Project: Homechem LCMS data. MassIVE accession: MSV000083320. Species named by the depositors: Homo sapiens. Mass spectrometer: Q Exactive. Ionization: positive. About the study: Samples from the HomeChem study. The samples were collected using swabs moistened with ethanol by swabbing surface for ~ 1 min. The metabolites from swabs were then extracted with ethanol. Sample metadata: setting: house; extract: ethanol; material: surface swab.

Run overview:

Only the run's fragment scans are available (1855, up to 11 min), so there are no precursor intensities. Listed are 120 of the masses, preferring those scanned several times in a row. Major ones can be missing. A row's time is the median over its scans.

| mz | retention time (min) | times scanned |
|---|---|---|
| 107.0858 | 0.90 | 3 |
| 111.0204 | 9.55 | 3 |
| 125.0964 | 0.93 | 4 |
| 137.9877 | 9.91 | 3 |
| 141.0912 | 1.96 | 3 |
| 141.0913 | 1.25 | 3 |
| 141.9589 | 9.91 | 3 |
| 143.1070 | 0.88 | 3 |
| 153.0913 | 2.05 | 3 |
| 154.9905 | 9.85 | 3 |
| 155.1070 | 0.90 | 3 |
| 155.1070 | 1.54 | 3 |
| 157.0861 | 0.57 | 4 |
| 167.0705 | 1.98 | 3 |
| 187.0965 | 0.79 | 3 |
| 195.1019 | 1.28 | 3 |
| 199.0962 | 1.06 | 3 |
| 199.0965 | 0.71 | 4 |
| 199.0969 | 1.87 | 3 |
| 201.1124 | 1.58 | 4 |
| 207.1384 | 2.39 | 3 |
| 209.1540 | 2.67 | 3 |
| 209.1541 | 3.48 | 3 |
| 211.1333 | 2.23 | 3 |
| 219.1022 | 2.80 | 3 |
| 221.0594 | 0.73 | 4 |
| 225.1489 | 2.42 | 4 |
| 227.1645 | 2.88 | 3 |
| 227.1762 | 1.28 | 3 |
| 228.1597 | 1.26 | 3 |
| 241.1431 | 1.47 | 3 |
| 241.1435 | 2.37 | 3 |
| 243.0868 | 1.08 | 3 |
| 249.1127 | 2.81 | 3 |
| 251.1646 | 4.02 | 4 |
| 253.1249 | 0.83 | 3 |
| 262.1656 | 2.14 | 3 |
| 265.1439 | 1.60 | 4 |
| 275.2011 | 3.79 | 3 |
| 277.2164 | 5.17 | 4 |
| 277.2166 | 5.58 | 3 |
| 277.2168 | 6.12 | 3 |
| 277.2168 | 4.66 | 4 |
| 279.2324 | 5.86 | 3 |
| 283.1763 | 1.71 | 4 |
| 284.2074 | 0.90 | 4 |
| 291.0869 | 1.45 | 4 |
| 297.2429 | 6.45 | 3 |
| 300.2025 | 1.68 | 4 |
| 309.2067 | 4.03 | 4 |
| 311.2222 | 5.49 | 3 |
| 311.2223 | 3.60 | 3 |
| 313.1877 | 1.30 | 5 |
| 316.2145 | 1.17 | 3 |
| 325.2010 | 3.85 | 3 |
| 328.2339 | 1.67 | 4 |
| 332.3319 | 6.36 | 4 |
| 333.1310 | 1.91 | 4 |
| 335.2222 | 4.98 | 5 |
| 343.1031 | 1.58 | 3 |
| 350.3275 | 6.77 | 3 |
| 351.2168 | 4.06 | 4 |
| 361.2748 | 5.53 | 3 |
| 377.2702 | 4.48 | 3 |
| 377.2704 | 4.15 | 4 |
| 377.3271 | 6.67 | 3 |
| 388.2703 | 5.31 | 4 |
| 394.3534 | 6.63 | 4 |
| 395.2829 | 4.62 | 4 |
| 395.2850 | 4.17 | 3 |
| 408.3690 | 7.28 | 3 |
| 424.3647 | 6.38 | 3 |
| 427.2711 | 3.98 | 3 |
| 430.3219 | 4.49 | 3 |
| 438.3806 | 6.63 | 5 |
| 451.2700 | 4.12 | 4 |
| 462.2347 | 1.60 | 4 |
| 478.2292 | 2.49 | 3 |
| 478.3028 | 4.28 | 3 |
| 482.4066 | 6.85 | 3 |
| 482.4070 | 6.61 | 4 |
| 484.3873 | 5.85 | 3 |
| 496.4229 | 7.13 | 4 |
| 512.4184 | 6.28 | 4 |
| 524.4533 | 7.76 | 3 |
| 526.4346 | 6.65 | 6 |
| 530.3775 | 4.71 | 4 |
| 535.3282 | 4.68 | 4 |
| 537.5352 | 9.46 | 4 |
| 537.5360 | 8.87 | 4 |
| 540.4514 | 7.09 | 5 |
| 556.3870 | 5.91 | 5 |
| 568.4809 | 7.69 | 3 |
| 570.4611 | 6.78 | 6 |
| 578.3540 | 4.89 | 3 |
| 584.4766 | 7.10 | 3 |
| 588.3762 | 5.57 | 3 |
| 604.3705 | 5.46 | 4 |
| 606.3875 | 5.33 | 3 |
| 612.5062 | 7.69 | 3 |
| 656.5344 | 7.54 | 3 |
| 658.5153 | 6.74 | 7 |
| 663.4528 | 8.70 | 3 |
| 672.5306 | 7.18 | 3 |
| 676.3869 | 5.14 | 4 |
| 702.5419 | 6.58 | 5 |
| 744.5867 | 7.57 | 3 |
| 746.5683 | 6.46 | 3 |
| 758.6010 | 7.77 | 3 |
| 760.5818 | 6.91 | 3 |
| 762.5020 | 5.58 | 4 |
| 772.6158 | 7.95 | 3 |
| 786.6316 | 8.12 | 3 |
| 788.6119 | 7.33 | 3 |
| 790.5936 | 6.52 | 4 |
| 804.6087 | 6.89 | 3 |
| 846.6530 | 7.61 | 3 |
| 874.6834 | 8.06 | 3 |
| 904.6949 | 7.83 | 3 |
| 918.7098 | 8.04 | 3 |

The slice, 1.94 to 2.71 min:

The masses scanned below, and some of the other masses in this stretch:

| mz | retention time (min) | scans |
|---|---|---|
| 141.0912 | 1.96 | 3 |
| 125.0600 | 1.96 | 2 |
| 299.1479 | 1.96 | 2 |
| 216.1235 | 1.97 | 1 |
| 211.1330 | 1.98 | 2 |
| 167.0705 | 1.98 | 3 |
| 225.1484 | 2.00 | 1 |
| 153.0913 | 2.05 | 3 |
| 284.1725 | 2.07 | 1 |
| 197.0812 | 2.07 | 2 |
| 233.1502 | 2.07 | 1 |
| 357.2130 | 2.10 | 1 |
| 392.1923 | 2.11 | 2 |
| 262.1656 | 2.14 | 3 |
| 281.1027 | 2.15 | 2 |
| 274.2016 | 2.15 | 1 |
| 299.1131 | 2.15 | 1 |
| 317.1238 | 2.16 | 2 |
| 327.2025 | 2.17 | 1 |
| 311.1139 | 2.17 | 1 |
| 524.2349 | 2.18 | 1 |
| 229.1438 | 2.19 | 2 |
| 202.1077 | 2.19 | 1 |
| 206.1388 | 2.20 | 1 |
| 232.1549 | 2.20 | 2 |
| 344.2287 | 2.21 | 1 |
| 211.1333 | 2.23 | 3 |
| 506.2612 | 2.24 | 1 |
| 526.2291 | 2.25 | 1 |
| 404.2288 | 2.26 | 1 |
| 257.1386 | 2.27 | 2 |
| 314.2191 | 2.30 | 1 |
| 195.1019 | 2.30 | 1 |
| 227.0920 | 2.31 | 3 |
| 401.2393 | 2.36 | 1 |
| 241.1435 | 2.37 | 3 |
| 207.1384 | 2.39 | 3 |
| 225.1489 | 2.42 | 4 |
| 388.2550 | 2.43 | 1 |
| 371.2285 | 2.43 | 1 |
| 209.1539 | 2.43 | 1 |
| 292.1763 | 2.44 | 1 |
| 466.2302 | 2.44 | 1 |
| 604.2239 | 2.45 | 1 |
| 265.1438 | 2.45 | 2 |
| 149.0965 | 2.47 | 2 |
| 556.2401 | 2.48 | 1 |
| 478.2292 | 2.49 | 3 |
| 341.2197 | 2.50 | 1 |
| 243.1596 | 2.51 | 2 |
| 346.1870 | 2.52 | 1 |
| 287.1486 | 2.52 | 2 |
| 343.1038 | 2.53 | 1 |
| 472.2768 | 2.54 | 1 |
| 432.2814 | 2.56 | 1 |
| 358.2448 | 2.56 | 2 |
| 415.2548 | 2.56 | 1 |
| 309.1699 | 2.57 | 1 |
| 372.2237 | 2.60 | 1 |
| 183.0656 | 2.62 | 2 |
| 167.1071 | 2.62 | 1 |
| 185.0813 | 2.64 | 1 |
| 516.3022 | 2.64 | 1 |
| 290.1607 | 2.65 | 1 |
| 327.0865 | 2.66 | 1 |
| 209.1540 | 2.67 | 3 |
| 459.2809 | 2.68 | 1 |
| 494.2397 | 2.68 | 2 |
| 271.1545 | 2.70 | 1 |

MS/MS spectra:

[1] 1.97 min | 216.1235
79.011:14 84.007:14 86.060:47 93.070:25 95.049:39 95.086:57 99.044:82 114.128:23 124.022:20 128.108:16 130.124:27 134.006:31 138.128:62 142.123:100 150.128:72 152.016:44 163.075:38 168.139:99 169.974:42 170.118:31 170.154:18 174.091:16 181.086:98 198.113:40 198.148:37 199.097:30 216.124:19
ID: Ion formula C10H18NO4+; adduct and structure open. Estimated probability 0.94.
Peak formulas, by exact mass: 216.124 = C10H18NO4+ precursor; 199.097 = C10H15O4+; 198.113 = C10H16NO3+; 181.086 = C10H13O3+; 170.118 = C9H16NO2+; 163.075 = C10H11O2+; 99.044 = C5H7O2+; 95.086 = C7H11+; 95.049 = C6H7O+; 93.070 = C7H9+

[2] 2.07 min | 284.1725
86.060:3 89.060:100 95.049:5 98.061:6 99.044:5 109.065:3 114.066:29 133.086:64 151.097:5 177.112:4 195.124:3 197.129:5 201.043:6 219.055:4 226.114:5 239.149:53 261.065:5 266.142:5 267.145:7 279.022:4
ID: Likely formula C11H22O7 ([M+NH4]+, ion C11H26NO7+). Estimated probability 0.96.
Possible structures for C11H22O7 [M+NH4]+ (probability): 0.21 O=COCCOCCOCCOCCOCCO (in silico); 0.79 none of these
Peak formulas, by exact mass: 267.145 = C11H23O7+; 239.149 = C10H23O6+; 151.097 = C6H15O4+; 133.086 = C6H13O3+; 99.044 = C5H7O2+; 95.049 = C6H7O+; 89.060 = C4H9O2+

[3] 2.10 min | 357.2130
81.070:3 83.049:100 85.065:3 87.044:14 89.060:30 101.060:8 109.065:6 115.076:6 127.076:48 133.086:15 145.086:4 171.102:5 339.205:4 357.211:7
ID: Likely formula C15H32O9 ([M+H]+, ion C15H33O9+). Estimated probability 0.99.
Peak formulas, by exact mass: 357.211 = C15H33O9+ precursor; 171.102 = C9H15O3+; 145.086 = C7H13O3+; 133.086 = C6H13O3+; 127.076 = C7H11O2+; 115.076 = C6H11O2+; 109.065 = C7H9O+; 101.060 = C5H9O2+; 89.060 = C4H9O2+; 87.044 = C4H7O2+; 83.049 = C5H7O+

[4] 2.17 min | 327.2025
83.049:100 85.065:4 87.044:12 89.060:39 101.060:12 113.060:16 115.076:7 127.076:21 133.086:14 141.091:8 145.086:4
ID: Ion formula C14H31O8+; adduct and structure open. Estimated probability 1.00.
Peak formulas, by exact mass: 145.086 = C7H13O3+; 141.091 = C8H13O2+; 133.086 = C6H13O3+; 127.076 = C7H11O2+; 115.076 = C6H11O2+; 113.060 = C6H9O2+; 101.060 = C5H9O2+; 89.060 = C4H9O2+; 87.044 = C4H7O2+; 85.065 = C5H9O+; 83.049 = C5H7O+

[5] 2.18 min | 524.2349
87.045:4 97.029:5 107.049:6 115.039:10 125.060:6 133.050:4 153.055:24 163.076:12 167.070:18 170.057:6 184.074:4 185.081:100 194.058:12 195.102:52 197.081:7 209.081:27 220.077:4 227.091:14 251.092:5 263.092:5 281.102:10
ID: Level 3: related to the [M+NH4]+ ion of Kelampayoside A, COc1cc(OC2OC(COC3OCC(O)(CO)C3O)C(O)C(O)C2O)cc(OC)c1OC, with +C2H4 (+28.0313 Da). 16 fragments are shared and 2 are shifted. So [M+NH4]+ of C22H34O13. The formula is firmer than the structure.
Peak formulas, by exact mass: 281.102 = C14H17O6+; 263.092 = C14H15O5+; 251.092 = C13H15O5+; 227.091 = C11H15O5+; 220.077 = C15H10NO+; 209.081 = C11H13O4+; 197.081 = C10H13O4+; 195.102 = C11H15O3+; 194.058 = C10H10O4+•; 185.081 = C9H13O4+; 167.070 = C9H11O3+; 153.055 = C8H9O3+; 133.050 = C5H9O4+; 125.060 = C7H9O2+; 115.039 = C5H7O3+; 97.029 = C5H5O2+; 87.045 = C4H7O2+

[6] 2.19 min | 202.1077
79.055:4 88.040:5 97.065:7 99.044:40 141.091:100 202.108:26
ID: Ion formula probably C9H16NO4+. Estimated probability 0.83.
Peak formulas, by exact mass: 202.108 = C9H16NO4+ precursor; 141.091 = C8H13O2+; 99.044 = C5H7O2+; 97.065 = C6H9O+; 88.040 = C3H6NO2+; 79.055 = C6H7+

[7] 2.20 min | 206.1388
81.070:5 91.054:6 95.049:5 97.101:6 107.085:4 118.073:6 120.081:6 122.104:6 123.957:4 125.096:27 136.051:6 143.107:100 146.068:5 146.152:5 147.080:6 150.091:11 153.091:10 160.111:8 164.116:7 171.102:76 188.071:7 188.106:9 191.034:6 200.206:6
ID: Likely formula C9H16O4 ([M+NH4]+, ion C9H20NO4+). Estimated probability 0.92.
Possible structures for C9H16O4 [M+NH4]+ (probability): 0.05 2-hydroxy-7-methyl-6-oxooctanoic acid, CC(C)C(=O)CCCC(O)C(=O)O; 0.05 2-propan-2-ylhexanedioic acid, CC(C)C(CCCC(=O)O)C(=O)O; 0.04 Azelaic acid, O=C(O)CCCCCCCC(=O)O; 0.03 2-hydroxy-3-methyl-3-(oxolan-2-yl)butanoic acid, CC(C)(C1CCCO1)C(O)C(=O)O; 0.03 2-hydroxy-5-methyl-2-(2-oxoethyl)hexanoic acid, CC(C)CCC(O)(CC=O)C(=O)O; 0.80 none of these
Peak formulas, by exact mass: 171.102 = C9H15O3+; 153.091 = C9H13O2+; 143.107 = C8H15O2+; 125.096 = C8H13O+; 107.085 = C8H11+; 97.101 = C7H13+; 95.049 = C6H7O+; 91.054 = C7H7+; 81.070 = C6H9+

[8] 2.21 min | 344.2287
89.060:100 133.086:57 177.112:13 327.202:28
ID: heptaethylene glycol, OCCOCCOCCOCCOCCOCCOCCO; C14H30O8, [M+NH4]+. No standard was run. Estimated probability 0.96.
Possible structures for C14H30O8 [M+NH4]+ (probability): 0.96 heptaethylene glycol, OCCOCCOCCOCCOCCOCCOCCO; 0.04 none of these
Peak formulas, by exact mass: 327.202 = C14H31O8+; 177.112 = C8H17O4+; 133.086 = C6H13O3+; 89.060 = C4H9O2+

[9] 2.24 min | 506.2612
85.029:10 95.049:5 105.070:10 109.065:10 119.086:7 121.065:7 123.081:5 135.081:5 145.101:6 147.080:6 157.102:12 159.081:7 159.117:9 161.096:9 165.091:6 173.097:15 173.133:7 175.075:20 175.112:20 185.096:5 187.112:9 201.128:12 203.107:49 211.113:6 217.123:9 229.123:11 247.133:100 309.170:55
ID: Likely formula C23H36O11 ([M+NH4]+, ion C23H40NO11+). Estimated probability 0.92.
Peak formulas, by exact mass: 309.170 = C17H25O5+; 247.133 = C15H19O3+; 229.123 = C15H17O2+; 217.123 = C14H17O2+; 211.113 = C15H15O+; 203.107 = C13H15O2+; 201.128 = C14H17O+; 187.112 = C13H15O+; 185.096 = C13H13O+; 175.112 = C12H15O+; 175.075 = C11H11O2+; 173.133 = C13H17+; 173.097 = C12H13O+; 165.091 = C10H13O2+; 161.096 = C11H13O+; 159.117 = C12H15+; 159.081 = C11H11O+; 157.102 = C12H13+; 147.080 = C10H11O+; 145.101 = C11H13+; 135.081 = C9H11O+; 123.081 = C8H11O+; 121.065 = C8H9O+; 119.086 = C9H11+; 109.065 = C7H9O+; 105.070 = C8H9+; 95.049 = C6H7O+; 85.029 = C4H5O2+

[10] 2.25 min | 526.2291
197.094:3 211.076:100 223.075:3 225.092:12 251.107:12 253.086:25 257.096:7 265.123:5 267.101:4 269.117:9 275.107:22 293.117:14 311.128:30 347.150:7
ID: Likely formula C25H32O11 ([M+NH4]+, ion C25H36NO11+). Estimated probability 0.97.
Peak formulas, by exact mass: 347.150 = C19H23O6+; 275.107 = C19H15O2+; 269.117 = C17H17O3+; 265.123 = C18H17O2+; 257.096 = C19H13O+; 253.086 = C16H13O3+; 251.107 = C17H15O2+; 225.092 = C15H13O2+; 211.076 = C14H11O2+

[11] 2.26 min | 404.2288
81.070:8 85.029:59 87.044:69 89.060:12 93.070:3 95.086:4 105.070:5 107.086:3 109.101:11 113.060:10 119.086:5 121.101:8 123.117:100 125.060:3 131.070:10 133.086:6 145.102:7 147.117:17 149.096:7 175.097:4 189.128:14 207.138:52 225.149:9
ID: Likely formula C19H30O8 ([M+NH4]+, ion C19H34NO8+). Estimated probability 0.96.
Possible structures for C19H30O8 [M+NH4]+ (probability): 0.23 CC(=O)C=C(O)C1=C(C)CC(OC2OC(CO)C(O)C(O)C2O)CC1(C)C; 0.08 CC(=O)C=CC12OC1(C)CC(OC1OC(CO)C(O)C(O)C1O)CC2(C)C; 0.06 Sonchuionoside C, CC(=O)C=CC1=C(C)C(O)C(OC2OC(CO)C(O)C(O)C2O)CC1(C)C; 0.04 Citroside A, CC(=O)C=C=C1C(C)(C)CC(O)CC1(C)OC1OC(CO)C(O)C(O)C1O; 0.59 none of these
Peak formulas, by exact mass: 225.149 = C13H21O3+; 207.138 = C13H19O2+; 189.128 = C13H17O+; 175.097 = C8H15O4+; 149.096 = C10H13O+; 147.117 = C11H15+; 145.102 = C11H13+; 133.086 = C6H13O3+; 131.070 = C6H11O3+; 123.117 = C9H15+; 121.101 = C9H13+; 119.086 = C9H11+; 113.060 = C6H9O2+; 109.101 = C8H13+; 105.070 = C8H9+; 95.086 = C7H11+; 89.060 = C4H9O2+; 87.044 = C4H7O2+; 85.029 = C4H5O2+; 81.070 = C6H9+

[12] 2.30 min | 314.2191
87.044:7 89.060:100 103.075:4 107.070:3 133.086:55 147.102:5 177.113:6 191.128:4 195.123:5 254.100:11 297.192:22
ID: Likely formula C13H28O7 ([M+NH4]+, ion C13H32NO7+). Estimated probability 0.98. Class: Organooxygen compounds.
Peak formulas, by exact mass: 297.192 = C13H29O7+; 195.123 = C8H19O5+; 147.102 = C7H15O3+; 133.086 = C6H13O3+; 89.060 = C4H9O2+; 87.044 = C4H7O2+

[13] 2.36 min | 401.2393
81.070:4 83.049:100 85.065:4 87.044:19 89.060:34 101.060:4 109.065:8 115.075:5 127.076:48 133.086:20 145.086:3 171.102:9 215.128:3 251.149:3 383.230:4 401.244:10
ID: Likely formula C17H36O10 ([M+H]+, ion C17H37O10+). Estimated probability 0.96.
Peak formulas, by exact mass: 171.102 = C9H15O3+; 133.086 = C6H13O3+; 127.076 = C7H11O2+; 115.075 = C6H11O2+; 109.065 = C7H9O+; 101.060 = C5H9O2+; 89.060 = C4H9O2+; 87.044 = C4H7O2+; 83.049 = C5H7O+; 81.070 = C6H9+

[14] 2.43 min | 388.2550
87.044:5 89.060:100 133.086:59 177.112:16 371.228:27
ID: Octaethylene glycol, OCCOCCOCCOCCOCCOCCOCCOCCO; C16H34O9, [M+NH4]+. No standard was run. Estimated probability 0.92.
Possible structures for C16H34O9 [M+NH4]+ (probability): 0.92 Octaethylene glycol, OCCOCCOCCOCCOCCOCCOCCOCCO; 0.08 none of these
Peak formulas, by exact mass: 371.228 = C16H35O9+; 177.112 = C8H17O4+; 133.086 = C6H13O3+; 89.060 = C4H9O2+; 87.044 = C4H7O2+

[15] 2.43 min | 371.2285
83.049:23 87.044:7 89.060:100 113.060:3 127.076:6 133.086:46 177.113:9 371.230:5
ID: Elutes with scan 14, and together they fit one molecule, C16H34O9, as [M+NH4]+ there and [M+H]+ here. So this ion is probably C16H35O9+.
Peak formulas, by exact mass: 371.230 = C16H35O9+ precursor; 177.113 = C8H17O4+; 133.086 = C6H13O3+; 127.076 = C7H11O2+; 89.060 = C4H9O2+; 87.044 = C4H7O2+; 83.049 = C5H7O+

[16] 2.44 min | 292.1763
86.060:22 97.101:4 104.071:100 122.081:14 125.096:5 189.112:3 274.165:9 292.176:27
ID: Likely formula C13H25NO6 ([M+H]+, ion C13H26NO6+). Estimated probability 0.97.
Possible structures for C13H25NO6 [M+H]+ (probability): 0.20 O=C(O)CCCCCCCC(=O)NC(CO)(CO)CO (in silico); 0.80 none of these
Peak formulas, by exact mass: 292.176 = C13H26NO6+ precursor; 274.165 = C13H24NO5+; 125.096 = C8H13O+; 122.081 = C4H12NO3+; 104.071 = C4H10NO2+; 97.101 = C7H13+; 86.060 = C4H8NO+

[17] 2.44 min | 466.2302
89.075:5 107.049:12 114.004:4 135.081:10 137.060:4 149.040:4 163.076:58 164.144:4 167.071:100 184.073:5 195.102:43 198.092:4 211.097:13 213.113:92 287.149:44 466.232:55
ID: Likely formula C20H32O11 ([M+NH4]+, ion C20H36NO11+). Estimated probability 0.98.
Possible structures for C20H32O11 [M+NH4]+ (probability): 0.14 COc1cc(CCCO)cc(OC)c1OC(CO)COC1OC(CO)C(O)C(O)C1O (in silico); 0.06 COc1cc(OC(CO)COC2OC(CO)C(O)C(O)C2O)c(OC)cc1CCCO; 0.80 none of these
Peak formulas, by exact mass: 466.232 = C20H36NO11+ precursor; 287.149 = C14H23O6+; 213.113 = C11H17O4+; 211.097 = C11H15O4+; 198.092 = C13H12NO+; 195.102 = C11H15O3+; 167.071 = C9H11O3+; 164.144 = C11H18N+; 163.076 = C10H11O2+; 135.081 = C9H11O+; 107.049 = C7H7O+

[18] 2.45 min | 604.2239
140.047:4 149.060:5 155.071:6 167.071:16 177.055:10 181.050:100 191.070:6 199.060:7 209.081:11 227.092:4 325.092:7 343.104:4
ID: Likely formula C26H34O15 ([M+NH4]+, ion C26H38NO15+). Estimated probability 0.98. Class: Tannins.
Possible structures for C26H34O15 [M+NH4]+ (probability): 0.45 COc1cc(C(=O)OCC2OC(OC(CO)C(O)c3cc(OC)c(O)c(OC)c3)C(O)C(O)C2O)cc(OC)c1O; 0.10 COc1cc(C(=O)OCC2OC(Oc3c(OC)cc(C(O)C(O)CO)cc3OC)C(O)C(O)C2O)cc(OC)c1O (in silico); 0.45 none of these
Peak formulas, by exact mass: 325.092 = C15H17O8+; 209.081 = C11H13O4+; 199.060 = C9H11O5+; 191.070 = C11H11O3+; 181.050 = C9H9O4+; 177.055 = C10H9O3+; 167.071 = C9H11O3+; 155.071 = C8H11O3+; 149.060 = C9H9O2+

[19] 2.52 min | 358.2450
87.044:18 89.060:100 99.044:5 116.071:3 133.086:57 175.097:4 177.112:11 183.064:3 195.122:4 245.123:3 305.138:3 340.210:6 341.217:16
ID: Likely formula C15H32O8 ([M+NH4]+, ion C15H36NO8+). Estimated probability 0.97. Class: Organooxygen compounds.
Peak formulas, by exact mass: 341.217 = C15H33O8+; 177.112 = C8H17O4+; 175.097 = C8H15O4+; 133.086 = C6H13O3+; 99.044 = C5H7O2+; 89.060 = C4H9O2+; 87.044 = C4H7O2+

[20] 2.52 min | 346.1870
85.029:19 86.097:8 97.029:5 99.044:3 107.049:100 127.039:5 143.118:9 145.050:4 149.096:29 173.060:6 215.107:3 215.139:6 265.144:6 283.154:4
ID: Ion formula C16H28NO7+; adduct and structure open. Estimated probability 1.00.
Peak formulas, by exact mass: 265.144 = C15H21O4+; 173.060 = C11H9O2+; 149.096 = C10H13O+; 127.039 = C6H7O3+; 107.049 = C7H7O+; 97.029 = C5H5O2+; 85.029 = C4H5O2+

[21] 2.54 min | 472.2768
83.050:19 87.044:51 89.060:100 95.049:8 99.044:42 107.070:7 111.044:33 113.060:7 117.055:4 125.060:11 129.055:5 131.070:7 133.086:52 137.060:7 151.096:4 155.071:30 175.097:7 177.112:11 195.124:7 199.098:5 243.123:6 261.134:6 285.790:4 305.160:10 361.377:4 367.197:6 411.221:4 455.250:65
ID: Likely formula C20H38O11 ([M+NH4]+, ion C20H42NO11+). Estimated probability 0.95.
Possible structures for C20H38O11 [M+NH4]+ (probability): 0.12 OCCOCCOCCOCCOC1COC2C(OCCOCCOCCO)COC12 (in silico); 0.03 OCCOCCOCCOCCOC=COC=COCCOCCOCCOCCO (in silico); 0.85 none of these
Peak formulas, by exact mass: 455.250 = C20H39O11+; 367.197 = C16H31O9+; 243.123 = C12H19O5+; 195.124 = C8H19O5+; 177.112 = C8H17O4+; 175.097 = C8H15O4+; 155.071 = C8H11O3+; 151.096 = C6H15O4+; 137.060 = C8H9O2+; 133.086 = C6H13O3+; 131.070 = C6H11O3+; 129.055 = C6H9O3+; 125.060 = C7H9O2+; 113.060 = C6H9O2+; 111.044 = C6H7O2+; 107.070 = C4H11O3+; 99.044 = C5H7O2+; 95.049 = C6H7O+; 89.060 = C4H9O2+; 87.044 = C4H7O2+; 83.050 = C5H7O+

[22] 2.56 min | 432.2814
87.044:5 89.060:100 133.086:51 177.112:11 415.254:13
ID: Likely Nonaethylene glycol, OCCOCCOCCOCCOCCOCCOCCOCCOCCO (C18H38O10, [M+NH4]+). Estimated probability 0.88.
Possible structures for C18H38O10 [M+NH4]+ (probability): 0.88 Nonaethylene glycol, OCCOCCOCCOCCOCCOCCOCCOCCOCCO; 0.12 none of these
Peak formulas, by exact mass: 415.254 = C18H39O10+; 177.112 = C8H17O4+; 133.086 = C6H13O3+; 89.060 = C4H9O2+; 87.044 = C4H7O2+

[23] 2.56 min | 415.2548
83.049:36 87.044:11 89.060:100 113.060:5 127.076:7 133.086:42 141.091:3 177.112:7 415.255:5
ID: Elutes with scan 22, and the two masses fit one molecule, C18H38O10, as [M+NH4]+ there and [M+H]+ here. So this ion is probably C18H39O10+.
Peak formulas, by exact mass: 415.255 = C18H39O10+ precursor; 177.112 = C8H17O4+; 133.086 = C6H13O3+; 127.076 = C7H11O2+; 113.060 = C6H9O2+; 89.060 = C4H9O2+; 87.044 = C4H7O2+; 83.049 = C5H7O+

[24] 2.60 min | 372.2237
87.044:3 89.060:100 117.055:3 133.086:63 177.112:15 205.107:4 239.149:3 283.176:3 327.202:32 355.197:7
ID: Likely formula C15H30O9 ([M+NH4]+, ion C15H34NO9+). Estimated probability 0.96. Class: Carboxylic acids and derivatives.
Possible structures for C15H30O9 [M+NH4]+ (probability): 0.43 O=C(O)CCOCCOCCOCCOCCOCCOCCO; 0.09 COC(=O)COCCOCCOCCOCCOCCOCCO; 0.48 none of these
Peak formulas, by exact mass: 355.197 = C15H31O9+; 327.202 = C14H31O8+; 177.112 = C8H17O4+; 133.086 = C6H13O3+; 89.060 = C4H9O2+

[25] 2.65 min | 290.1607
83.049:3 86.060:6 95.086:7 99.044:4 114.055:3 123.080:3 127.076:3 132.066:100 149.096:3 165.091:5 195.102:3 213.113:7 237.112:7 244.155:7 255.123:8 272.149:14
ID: Ion formula C13H24NO6+; adduct and structure open. Estimated probability 0.99.
Peak formulas, by exact mass: 272.149 = C13H22NO5+; 255.123 = C13H19O5+; 244.155 = C12H22NO4+; 237.112 = C13H17O4+; 213.113 = C11H17O4+; 165.091 = C10H13O2+; 132.066 = C5H10NO3+; 95.086 = C7H11+; 86.060 = C4H8NO+

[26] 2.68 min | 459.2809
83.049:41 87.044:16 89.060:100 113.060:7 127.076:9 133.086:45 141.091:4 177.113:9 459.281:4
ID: Ion formula C20H43O11+; adduct and structure open. Estimated probability 0.94.
Peak formulas, by exact mass: 459.281 = C20H43O11+ precursor; 177.113 = C8H17O4+; 133.086 = C6H13O3+; 127.076 = C7H11O2+; 113.060 = C6H9O2+; 89.060 = C4H9O2+; 87.044 = C4H7O2+; 83.049 = C5H7O+

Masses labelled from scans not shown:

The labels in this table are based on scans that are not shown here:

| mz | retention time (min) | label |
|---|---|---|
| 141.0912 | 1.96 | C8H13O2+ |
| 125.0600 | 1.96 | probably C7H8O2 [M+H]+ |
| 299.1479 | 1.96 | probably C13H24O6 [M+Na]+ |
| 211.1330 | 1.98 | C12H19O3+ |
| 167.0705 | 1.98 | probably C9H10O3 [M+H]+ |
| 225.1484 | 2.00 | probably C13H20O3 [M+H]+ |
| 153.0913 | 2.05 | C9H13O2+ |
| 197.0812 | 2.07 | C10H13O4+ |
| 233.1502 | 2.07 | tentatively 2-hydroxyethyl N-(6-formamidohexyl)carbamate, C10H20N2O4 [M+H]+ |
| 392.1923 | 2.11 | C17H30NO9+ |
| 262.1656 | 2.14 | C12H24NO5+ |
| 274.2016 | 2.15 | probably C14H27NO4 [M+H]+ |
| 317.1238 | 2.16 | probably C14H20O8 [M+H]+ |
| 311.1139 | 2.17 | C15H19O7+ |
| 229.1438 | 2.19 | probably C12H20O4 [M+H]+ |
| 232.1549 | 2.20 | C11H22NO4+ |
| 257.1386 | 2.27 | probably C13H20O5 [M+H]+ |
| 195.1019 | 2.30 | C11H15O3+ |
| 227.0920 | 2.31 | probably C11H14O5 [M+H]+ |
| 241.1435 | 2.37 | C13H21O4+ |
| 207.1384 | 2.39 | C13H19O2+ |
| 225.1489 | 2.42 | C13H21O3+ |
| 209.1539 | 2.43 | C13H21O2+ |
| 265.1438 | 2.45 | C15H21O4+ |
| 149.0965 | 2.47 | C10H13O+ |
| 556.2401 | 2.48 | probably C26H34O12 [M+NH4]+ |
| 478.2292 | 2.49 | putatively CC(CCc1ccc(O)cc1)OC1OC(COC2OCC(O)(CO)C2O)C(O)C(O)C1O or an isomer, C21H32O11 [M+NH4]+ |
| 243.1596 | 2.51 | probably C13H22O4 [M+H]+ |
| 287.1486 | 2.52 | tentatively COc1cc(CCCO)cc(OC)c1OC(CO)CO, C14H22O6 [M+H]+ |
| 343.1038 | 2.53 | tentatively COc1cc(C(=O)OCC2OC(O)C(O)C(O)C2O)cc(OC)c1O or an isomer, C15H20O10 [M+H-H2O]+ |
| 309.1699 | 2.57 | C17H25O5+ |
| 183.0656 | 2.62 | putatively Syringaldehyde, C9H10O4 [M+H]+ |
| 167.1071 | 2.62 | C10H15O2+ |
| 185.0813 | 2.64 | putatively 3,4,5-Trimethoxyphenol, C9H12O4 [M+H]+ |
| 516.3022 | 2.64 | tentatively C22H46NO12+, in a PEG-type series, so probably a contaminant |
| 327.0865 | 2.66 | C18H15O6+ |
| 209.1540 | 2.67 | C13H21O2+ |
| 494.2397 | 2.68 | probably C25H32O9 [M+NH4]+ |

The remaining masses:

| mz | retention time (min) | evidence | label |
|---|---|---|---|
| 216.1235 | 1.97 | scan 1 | C10H18NO4+ |
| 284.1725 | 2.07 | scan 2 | probably C11H22O7 [M+NH4]+, in a PEG-type series, so probably a contaminant |
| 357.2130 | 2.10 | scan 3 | probably C15H32O9 [M+H]+ |
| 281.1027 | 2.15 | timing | probably [M+H-2H2O]+ of the molecule that gives 317.1238 (C14H20O8) |
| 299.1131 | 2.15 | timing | probably [M+H-H2O]+ of the molecule that gives 317.1238 (C14H20O8) |
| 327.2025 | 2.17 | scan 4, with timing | probably [M+H]+ of the molecule that gives 344.2287 (heptaethylene glycol), usually a lab contaminant |
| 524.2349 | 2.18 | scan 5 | probably C22H34O13 [M+NH4]+ |
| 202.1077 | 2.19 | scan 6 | tentatively C9H16NO4+ |
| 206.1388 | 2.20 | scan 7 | probably C9H16O4 [M+NH4]+ |
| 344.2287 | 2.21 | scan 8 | heptaethylene glycol, C14H30O8 [M+NH4]+, usually a lab contaminant |
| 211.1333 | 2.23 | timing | probably [M+H-H2O]+ of the molecule that gives 229.1438 (C12H20O4) |
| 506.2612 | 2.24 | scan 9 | probably C23H36O11 [M+NH4]+ |
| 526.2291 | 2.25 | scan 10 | probably C25H32O11 [M+NH4]+ |
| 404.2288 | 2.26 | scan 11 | probably C19H30O8 [M+NH4]+ |
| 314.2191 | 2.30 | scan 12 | probably C13H28O7 [M+NH4]+, in a PEG-type series, so probably a contaminant |
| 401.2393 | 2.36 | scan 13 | probably C17H36O10 [M+H]+ |
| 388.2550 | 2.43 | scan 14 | Octaethylene glycol, C16H34O9 [M+NH4]+, usually a lab contaminant |
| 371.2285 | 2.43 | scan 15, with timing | probably [M+H]+ of the molecule that gives 388.2550 (Octaethylene glycol), usually a lab contaminant |
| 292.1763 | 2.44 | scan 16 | probably C13H25NO6 [M+H]+ |
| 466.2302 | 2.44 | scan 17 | probably C20H32O11 [M+NH4]+ |
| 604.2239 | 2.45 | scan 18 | probably C26H34O15 [M+NH4]+ |
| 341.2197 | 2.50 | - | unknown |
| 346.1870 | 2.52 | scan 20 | C16H28NO7+ |
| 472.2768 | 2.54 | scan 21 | probably C20H38O11 [M+NH4]+, in a PEG-type series, so probably a contaminant |
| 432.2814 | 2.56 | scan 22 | likely Nonaethylene glycol, C18H38O10 [M+NH4]+, usually a lab contaminant |
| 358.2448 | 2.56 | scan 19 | probably C15H32O8 [M+NH4]+, in a PEG-type series, so probably a contaminant |
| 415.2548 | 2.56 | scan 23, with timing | probably [M+H]+ of the molecule that gives 432.2814 (likely Nonaethylene glycol), usually a lab contaminant |
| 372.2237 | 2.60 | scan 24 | probably C15H30O9 [M+NH4]+, in a PEG-type series, so probably a contaminant |
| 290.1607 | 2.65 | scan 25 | C13H24NO6+ |
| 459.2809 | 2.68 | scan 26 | C20H43O11+ |
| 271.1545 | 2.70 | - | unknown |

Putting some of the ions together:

- At 2.16 min, 3 masses probably come from one molecule, C14H20O8: 317.1238 [M+H]+, 299.1131 [M+H-H2O]+ and 281.1027 [M+H-2H2O]+.
- At 2.19 min, 2 masses probably come from one molecule, C12H20O4: 229.1438 [M+H]+ and 211.1333 [M+H-H2O]+.
- At 2.21 min, 2 masses probably come from one molecule, heptaethylene glycol (C14H30O8), usually a lab contaminant: 344.2287 [M+NH4]+ and 327.2025 [M+H]+.
- At 2.43 min, 2 masses probably come from one molecule, Octaethylene glycol (C16H34O9), usually a lab contaminant: 388.2550 [M+NH4]+ and 371.2285 [M+H]+.
- At 2.56 min, 2 masses probably come from one molecule, likely Nonaethylene glycol (C18H38O10), usually a lab contaminant: 432.2814 [M+NH4]+ and 415.2548 [M+H]+.